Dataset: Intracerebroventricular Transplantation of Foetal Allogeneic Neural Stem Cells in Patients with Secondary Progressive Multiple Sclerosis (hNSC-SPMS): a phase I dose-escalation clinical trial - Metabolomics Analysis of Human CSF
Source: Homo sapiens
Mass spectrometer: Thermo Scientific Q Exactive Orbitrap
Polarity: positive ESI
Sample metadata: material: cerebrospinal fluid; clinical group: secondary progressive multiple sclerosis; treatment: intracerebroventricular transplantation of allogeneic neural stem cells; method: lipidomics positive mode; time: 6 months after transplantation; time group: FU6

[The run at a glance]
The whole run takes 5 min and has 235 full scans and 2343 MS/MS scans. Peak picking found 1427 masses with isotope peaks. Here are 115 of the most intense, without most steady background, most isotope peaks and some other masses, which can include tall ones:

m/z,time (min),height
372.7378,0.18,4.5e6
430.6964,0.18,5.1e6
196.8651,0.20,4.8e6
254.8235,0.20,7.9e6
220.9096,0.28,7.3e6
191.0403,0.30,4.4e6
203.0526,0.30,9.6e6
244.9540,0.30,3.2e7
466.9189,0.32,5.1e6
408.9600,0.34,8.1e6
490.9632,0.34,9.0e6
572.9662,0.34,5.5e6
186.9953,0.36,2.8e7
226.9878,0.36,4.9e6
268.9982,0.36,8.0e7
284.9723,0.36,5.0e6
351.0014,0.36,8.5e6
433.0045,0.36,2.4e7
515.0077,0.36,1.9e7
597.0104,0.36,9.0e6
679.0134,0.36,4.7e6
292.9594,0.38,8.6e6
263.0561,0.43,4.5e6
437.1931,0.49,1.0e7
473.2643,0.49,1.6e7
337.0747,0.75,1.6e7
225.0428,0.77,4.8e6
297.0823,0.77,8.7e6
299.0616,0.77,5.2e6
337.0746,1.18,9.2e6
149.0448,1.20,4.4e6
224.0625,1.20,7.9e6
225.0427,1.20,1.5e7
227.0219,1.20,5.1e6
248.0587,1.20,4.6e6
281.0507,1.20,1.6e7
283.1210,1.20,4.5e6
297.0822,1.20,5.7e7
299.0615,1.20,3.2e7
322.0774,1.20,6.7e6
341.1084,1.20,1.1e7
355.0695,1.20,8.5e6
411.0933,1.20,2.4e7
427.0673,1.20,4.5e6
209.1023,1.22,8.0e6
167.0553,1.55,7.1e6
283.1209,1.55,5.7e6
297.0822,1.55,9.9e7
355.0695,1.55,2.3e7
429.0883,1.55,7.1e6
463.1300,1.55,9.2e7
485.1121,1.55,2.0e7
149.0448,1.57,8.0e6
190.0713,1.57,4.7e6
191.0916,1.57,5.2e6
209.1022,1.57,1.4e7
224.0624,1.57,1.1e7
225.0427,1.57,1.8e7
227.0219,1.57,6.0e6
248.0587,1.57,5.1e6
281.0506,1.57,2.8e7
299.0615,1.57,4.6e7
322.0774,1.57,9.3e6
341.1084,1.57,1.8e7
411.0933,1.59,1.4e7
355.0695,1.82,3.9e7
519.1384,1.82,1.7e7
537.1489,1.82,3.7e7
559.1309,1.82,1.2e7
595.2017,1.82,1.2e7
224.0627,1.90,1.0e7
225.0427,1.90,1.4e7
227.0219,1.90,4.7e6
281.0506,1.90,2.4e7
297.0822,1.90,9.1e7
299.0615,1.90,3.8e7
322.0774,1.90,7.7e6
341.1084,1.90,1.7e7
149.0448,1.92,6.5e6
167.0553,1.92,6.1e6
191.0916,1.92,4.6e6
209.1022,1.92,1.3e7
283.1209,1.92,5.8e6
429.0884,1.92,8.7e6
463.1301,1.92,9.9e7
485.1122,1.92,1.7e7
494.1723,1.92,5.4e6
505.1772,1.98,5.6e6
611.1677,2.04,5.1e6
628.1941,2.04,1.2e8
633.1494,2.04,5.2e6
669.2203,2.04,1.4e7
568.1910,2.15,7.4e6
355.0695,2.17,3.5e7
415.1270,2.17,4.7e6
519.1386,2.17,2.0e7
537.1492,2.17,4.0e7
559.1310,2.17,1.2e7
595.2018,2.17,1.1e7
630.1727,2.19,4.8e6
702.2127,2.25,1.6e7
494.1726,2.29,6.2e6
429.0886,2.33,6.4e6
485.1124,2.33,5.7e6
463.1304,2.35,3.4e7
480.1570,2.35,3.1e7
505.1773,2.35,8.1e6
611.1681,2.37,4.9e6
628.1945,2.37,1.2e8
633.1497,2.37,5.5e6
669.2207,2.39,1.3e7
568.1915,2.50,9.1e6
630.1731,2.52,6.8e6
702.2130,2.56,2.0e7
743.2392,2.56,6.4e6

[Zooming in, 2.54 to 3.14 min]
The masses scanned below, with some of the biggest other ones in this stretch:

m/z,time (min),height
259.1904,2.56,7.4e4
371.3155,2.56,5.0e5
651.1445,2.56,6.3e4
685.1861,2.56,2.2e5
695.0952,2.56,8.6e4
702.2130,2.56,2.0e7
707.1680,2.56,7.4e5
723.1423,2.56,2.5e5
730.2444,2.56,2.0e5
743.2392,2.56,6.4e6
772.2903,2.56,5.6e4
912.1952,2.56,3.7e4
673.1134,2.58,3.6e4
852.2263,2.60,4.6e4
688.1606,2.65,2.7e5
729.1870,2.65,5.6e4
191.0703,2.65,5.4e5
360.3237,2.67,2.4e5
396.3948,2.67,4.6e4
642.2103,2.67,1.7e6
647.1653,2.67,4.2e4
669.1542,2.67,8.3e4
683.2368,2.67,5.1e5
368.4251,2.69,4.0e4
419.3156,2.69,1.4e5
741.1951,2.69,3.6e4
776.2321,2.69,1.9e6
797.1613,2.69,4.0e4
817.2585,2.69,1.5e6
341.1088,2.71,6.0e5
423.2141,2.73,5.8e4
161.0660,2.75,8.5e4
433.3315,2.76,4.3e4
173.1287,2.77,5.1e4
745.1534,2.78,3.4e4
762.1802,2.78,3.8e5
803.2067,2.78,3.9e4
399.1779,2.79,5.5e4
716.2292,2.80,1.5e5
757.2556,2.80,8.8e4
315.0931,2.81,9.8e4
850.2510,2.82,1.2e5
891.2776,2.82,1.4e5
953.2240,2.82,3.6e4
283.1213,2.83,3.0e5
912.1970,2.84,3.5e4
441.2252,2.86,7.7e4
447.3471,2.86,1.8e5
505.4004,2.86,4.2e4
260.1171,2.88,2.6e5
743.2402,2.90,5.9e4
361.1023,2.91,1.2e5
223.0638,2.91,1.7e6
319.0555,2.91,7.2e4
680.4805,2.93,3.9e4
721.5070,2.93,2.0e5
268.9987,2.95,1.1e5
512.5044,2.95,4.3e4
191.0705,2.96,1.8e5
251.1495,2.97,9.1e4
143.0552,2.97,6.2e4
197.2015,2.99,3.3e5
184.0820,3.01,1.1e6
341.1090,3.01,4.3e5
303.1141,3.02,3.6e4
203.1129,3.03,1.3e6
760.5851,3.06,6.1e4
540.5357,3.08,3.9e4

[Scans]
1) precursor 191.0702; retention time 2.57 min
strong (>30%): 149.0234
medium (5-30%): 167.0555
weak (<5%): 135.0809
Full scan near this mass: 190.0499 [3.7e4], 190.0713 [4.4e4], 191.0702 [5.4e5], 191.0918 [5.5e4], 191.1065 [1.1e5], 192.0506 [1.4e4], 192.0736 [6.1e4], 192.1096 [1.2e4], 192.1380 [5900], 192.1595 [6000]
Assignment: Ion formula C11H11O3+; adduct and structure open.
Annotated peaks:
m/z 149.0234 C8H5O3+ loss of C3H6
m/z 135.0809 C9H11O+ loss of C2O2

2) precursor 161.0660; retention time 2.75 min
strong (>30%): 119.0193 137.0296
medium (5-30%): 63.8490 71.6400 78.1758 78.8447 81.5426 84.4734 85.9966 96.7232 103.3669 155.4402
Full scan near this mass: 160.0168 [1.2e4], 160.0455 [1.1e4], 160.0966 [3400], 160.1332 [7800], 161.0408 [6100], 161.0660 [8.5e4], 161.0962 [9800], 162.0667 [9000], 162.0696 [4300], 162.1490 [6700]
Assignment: Probably not a sample metabolite as such: magnesium adduct ion, MgC5H13O4+. This scan alone may not settle the call.

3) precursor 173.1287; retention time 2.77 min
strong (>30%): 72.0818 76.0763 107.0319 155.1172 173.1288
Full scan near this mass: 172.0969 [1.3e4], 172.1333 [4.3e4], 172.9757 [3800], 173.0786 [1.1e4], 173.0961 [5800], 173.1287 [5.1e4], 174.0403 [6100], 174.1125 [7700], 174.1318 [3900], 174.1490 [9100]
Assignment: Ion formula C8H17N2O2+; adduct and structure open.
Annotated peaks:
m/z 173.1288 C8H17N2O2+ (precursor)
m/z 76.0763 C3H10NO+ loss of C5H7NO
m/z 72.0818 C4H10N+

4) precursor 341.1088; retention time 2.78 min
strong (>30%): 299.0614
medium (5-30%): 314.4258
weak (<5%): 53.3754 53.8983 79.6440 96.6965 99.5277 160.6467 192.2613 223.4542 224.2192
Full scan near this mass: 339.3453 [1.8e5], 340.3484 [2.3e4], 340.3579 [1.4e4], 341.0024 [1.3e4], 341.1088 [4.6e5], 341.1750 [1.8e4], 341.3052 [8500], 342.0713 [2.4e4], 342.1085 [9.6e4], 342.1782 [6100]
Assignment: Likely siloxane background ion. This scan alone may not settle the call.

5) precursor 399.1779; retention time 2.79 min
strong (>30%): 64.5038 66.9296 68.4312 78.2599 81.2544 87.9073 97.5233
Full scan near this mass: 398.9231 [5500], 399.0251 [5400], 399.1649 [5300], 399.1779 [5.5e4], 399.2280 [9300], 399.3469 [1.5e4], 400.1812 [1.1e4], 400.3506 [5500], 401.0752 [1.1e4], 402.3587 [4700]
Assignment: Ion formula probably C21H28NaO6+. Another ion of the same compound would help confirm this. Some main peaks are unassigned, so the spectrum may be mixed.

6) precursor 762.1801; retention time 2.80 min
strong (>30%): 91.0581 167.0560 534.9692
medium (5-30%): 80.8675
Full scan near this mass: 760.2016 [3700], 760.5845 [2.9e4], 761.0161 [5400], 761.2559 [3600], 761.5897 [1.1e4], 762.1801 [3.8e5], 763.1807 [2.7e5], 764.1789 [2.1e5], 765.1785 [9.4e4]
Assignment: Likely siloxane background ion.

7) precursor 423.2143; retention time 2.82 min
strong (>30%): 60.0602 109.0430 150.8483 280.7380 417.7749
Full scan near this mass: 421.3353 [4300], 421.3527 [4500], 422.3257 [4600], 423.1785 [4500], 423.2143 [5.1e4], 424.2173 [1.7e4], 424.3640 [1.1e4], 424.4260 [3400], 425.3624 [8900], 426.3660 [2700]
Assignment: Ion formula probably C24H32NaO5+. Another ion of the same compound would help confirm this. Some main peaks are unassigned, so the spectrum may be mixed.

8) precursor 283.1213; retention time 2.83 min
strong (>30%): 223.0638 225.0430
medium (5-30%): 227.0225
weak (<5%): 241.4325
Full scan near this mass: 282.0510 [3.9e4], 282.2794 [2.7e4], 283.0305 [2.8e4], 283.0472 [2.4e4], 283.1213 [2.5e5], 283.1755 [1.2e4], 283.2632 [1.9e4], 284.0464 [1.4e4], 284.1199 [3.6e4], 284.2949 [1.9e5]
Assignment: Likely siloxane background ion.

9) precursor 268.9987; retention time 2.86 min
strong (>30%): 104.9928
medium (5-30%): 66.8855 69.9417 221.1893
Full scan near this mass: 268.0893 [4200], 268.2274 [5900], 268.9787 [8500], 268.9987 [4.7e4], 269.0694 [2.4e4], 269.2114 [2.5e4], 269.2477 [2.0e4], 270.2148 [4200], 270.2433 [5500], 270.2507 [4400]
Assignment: Probably not a sample metabolite as such: salt cluster ion, C6H9O6Na4+. This scan alone may not settle the call. The spectrum may be mixed.

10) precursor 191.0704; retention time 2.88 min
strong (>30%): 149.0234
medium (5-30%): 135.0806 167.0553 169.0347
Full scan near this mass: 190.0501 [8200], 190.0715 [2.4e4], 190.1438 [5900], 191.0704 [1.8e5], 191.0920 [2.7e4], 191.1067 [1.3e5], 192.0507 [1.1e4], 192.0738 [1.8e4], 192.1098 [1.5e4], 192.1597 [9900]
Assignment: Ion formula C11H11O3+; adduct and structure open.
Ranked candidates for C11H12O4 [M+H-H2O]+:
2-propoxycarbonylbenzoic acid, CCCOC(=O)c1ccccc1C(=O)O, p=40%
other, p=60%
Annotated peaks:
m/z 149.0234 C8H5O3+ loss of C3H6
m/z 135.0806 C9H11O+ loss of C2O2

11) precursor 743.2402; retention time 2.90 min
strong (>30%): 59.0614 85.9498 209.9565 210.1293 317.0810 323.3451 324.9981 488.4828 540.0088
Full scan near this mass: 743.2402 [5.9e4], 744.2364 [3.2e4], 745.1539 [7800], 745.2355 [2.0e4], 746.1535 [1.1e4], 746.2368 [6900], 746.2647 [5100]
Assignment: Ion formula probably C33H43O19+. This scan alone may not settle the call. Some main peaks are unassigned, so the spectrum may be mixed.

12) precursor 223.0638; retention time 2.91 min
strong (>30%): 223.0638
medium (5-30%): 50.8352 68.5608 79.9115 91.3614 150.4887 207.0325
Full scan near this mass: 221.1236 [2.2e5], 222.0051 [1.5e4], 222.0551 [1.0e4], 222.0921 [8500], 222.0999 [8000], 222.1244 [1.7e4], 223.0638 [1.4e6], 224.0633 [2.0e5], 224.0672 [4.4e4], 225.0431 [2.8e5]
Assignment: Ion formula probably C9H19S3+. This scan alone may not settle the call.

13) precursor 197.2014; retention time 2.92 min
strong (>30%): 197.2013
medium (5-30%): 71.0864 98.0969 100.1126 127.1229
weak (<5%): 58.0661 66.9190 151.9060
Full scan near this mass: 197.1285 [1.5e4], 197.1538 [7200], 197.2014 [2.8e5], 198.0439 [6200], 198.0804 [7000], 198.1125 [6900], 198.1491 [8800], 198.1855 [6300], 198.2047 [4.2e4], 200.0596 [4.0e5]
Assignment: Ion formula C12H25N2+; adduct and structure open.
Annotated peaks:
m/z 197.2013 C12H25N2+ (precursor)
m/z 127.1229 C7H15N2+ loss of C5H10
m/z 100.1126 C6H14N+ loss of C6H11N
m/z 98.0969 C6H12N+ loss of C6H13N
m/z 71.0864 C5H11+
m/z 58.0661 C3H8N+

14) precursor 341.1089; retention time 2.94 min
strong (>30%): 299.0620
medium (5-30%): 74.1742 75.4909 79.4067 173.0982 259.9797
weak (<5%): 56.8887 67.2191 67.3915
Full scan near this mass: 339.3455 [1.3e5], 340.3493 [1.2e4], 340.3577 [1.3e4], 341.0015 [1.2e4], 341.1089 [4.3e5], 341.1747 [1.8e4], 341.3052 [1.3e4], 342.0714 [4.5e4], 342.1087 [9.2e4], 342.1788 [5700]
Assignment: Likely siloxane background ion. This scan alone may not settle the call.

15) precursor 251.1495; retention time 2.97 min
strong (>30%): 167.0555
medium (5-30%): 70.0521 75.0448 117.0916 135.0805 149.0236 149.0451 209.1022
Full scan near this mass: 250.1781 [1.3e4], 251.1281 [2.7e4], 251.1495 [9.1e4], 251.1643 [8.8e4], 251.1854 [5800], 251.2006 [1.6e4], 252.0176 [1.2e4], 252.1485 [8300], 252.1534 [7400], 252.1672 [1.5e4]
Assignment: No confident match or formula. The spectrum may be mixed.

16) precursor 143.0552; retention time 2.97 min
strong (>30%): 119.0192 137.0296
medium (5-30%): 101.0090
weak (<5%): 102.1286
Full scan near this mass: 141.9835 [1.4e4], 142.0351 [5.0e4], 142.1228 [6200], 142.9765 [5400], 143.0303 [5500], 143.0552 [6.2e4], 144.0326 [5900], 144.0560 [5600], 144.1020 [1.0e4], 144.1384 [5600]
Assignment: Probably not a sample metabolite as such: magnesium adduct ion, MgC5H11O3+.

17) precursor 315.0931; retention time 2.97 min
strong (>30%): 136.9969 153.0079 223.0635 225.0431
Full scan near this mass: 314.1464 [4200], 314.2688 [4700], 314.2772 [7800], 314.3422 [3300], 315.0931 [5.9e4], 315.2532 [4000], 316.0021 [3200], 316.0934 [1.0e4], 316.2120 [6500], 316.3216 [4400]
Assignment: Likely siloxane background ion. This scan alone may not settle the call.

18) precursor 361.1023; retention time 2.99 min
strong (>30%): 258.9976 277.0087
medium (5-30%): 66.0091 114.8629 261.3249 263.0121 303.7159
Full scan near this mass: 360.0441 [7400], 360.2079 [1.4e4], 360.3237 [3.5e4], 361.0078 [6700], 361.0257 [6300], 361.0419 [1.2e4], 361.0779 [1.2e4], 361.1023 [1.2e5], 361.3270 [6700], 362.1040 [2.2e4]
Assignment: Not annotated.

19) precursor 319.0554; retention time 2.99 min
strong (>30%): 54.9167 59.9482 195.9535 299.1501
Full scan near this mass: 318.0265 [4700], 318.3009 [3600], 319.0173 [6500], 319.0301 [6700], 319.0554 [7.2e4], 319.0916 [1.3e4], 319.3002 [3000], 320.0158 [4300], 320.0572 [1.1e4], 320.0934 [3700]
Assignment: Likely inorganic or metal-containing ion.

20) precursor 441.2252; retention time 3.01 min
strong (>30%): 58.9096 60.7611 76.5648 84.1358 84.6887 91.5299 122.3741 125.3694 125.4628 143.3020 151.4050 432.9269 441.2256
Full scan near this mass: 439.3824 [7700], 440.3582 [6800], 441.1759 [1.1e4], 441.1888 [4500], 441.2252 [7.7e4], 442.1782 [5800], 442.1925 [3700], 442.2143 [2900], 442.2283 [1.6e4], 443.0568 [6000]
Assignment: Ion formula probably C24H34NaO6+. This scan alone may not settle the call. Some main peaks are unassigned, so the spectrum may be mixed.

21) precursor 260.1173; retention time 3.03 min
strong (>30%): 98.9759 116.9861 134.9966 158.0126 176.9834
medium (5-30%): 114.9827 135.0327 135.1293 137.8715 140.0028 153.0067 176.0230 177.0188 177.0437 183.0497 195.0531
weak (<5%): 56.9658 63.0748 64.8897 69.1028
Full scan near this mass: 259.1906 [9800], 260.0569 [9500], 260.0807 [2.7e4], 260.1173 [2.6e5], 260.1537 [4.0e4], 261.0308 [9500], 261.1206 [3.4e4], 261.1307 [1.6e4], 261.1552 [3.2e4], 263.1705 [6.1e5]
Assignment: Probably not a sample metabolite as such: calcium adduct ion, CaC10H22NO4+.

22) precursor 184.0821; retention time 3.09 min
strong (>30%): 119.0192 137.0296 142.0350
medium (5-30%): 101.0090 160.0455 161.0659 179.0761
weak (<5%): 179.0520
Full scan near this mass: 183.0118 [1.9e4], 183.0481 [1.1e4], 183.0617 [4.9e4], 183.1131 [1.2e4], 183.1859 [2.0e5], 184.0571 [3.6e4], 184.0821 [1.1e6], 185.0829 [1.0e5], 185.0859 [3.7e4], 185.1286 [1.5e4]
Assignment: Probably not a sample metabolite as such: magnesium adduct ion, MgC7H14NO3+.

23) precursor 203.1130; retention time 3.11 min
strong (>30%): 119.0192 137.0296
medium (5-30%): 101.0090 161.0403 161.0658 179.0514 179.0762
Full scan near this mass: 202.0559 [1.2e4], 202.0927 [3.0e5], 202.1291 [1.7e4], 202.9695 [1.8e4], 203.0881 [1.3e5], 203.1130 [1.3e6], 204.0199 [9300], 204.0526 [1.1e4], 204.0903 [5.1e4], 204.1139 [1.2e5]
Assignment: Probably not a sample metabolite as such: magnesium adduct ion, MgC8H19O4+.

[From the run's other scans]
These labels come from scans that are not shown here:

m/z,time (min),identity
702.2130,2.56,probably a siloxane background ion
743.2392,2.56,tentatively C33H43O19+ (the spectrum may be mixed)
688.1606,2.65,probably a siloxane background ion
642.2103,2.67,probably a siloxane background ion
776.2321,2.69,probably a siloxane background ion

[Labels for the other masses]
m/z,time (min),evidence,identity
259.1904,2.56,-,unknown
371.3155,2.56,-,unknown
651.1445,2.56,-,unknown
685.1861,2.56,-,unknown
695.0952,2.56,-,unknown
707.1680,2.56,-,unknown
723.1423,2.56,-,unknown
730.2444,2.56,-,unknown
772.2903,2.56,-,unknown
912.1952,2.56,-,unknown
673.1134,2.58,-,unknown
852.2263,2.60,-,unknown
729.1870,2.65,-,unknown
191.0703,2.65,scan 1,C11H11O3+
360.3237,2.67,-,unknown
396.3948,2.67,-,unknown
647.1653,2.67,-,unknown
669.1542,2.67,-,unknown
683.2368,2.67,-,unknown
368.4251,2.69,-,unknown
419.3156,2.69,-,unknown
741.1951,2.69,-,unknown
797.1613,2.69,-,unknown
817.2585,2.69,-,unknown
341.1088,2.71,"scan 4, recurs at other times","probably a siloxane background ion (perhaps background, or a peak's tail)"
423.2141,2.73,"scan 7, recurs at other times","tentatively C24H32NaO5+ (the spectrum may be mixed) (perhaps background, or a peak's tail)"
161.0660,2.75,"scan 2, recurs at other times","probably a magnesium adduct ion (perhaps background, or a peak's tail)"
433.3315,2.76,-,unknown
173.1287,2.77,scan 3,C8H17N2O2+
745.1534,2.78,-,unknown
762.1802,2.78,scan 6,probably a siloxane background ion
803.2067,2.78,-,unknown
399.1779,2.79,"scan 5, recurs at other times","tentatively C21H28NaO6+ (the spectrum may be mixed) (perhaps background, or a peak's tail)"
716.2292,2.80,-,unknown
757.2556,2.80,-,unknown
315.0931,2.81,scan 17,probably a siloxane background ion
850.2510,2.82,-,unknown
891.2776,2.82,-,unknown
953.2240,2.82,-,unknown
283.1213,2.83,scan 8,probably a siloxane background ion
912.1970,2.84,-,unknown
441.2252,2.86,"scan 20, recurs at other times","tentatively C24H34NaO6+ (the spectrum may be mixed) (perhaps background, or a peak's tail)"
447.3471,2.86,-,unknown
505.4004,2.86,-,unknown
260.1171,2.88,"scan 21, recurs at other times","probably a calcium adduct ion (perhaps background, or a peak's tail)"
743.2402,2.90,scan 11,tentatively C33H43O19+ (the spectrum may be mixed)
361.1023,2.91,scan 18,unknown
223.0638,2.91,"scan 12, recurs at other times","tentatively C9H19S3+ (perhaps background, or a peak's tail)"
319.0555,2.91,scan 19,probably an inorganic or metal-containing ion
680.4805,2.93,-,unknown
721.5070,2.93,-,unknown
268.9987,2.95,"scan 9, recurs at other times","probably a salt cluster ion (perhaps background, or a peak's tail)"
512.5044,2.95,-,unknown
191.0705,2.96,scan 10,C11H11O3+
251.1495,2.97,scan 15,unknown
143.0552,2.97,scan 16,probably a magnesium adduct ion
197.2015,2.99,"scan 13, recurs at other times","C12H25N2+ (perhaps background, or a peak's tail)"
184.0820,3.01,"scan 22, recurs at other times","probably a magnesium adduct ion (perhaps background, or a peak's tail)"
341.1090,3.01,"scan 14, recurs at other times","probably a siloxane background ion (perhaps background, or a peak's tail)"
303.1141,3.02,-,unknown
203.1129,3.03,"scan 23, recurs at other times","probably a magnesium adduct ion (perhaps background, or a peak's tail)"
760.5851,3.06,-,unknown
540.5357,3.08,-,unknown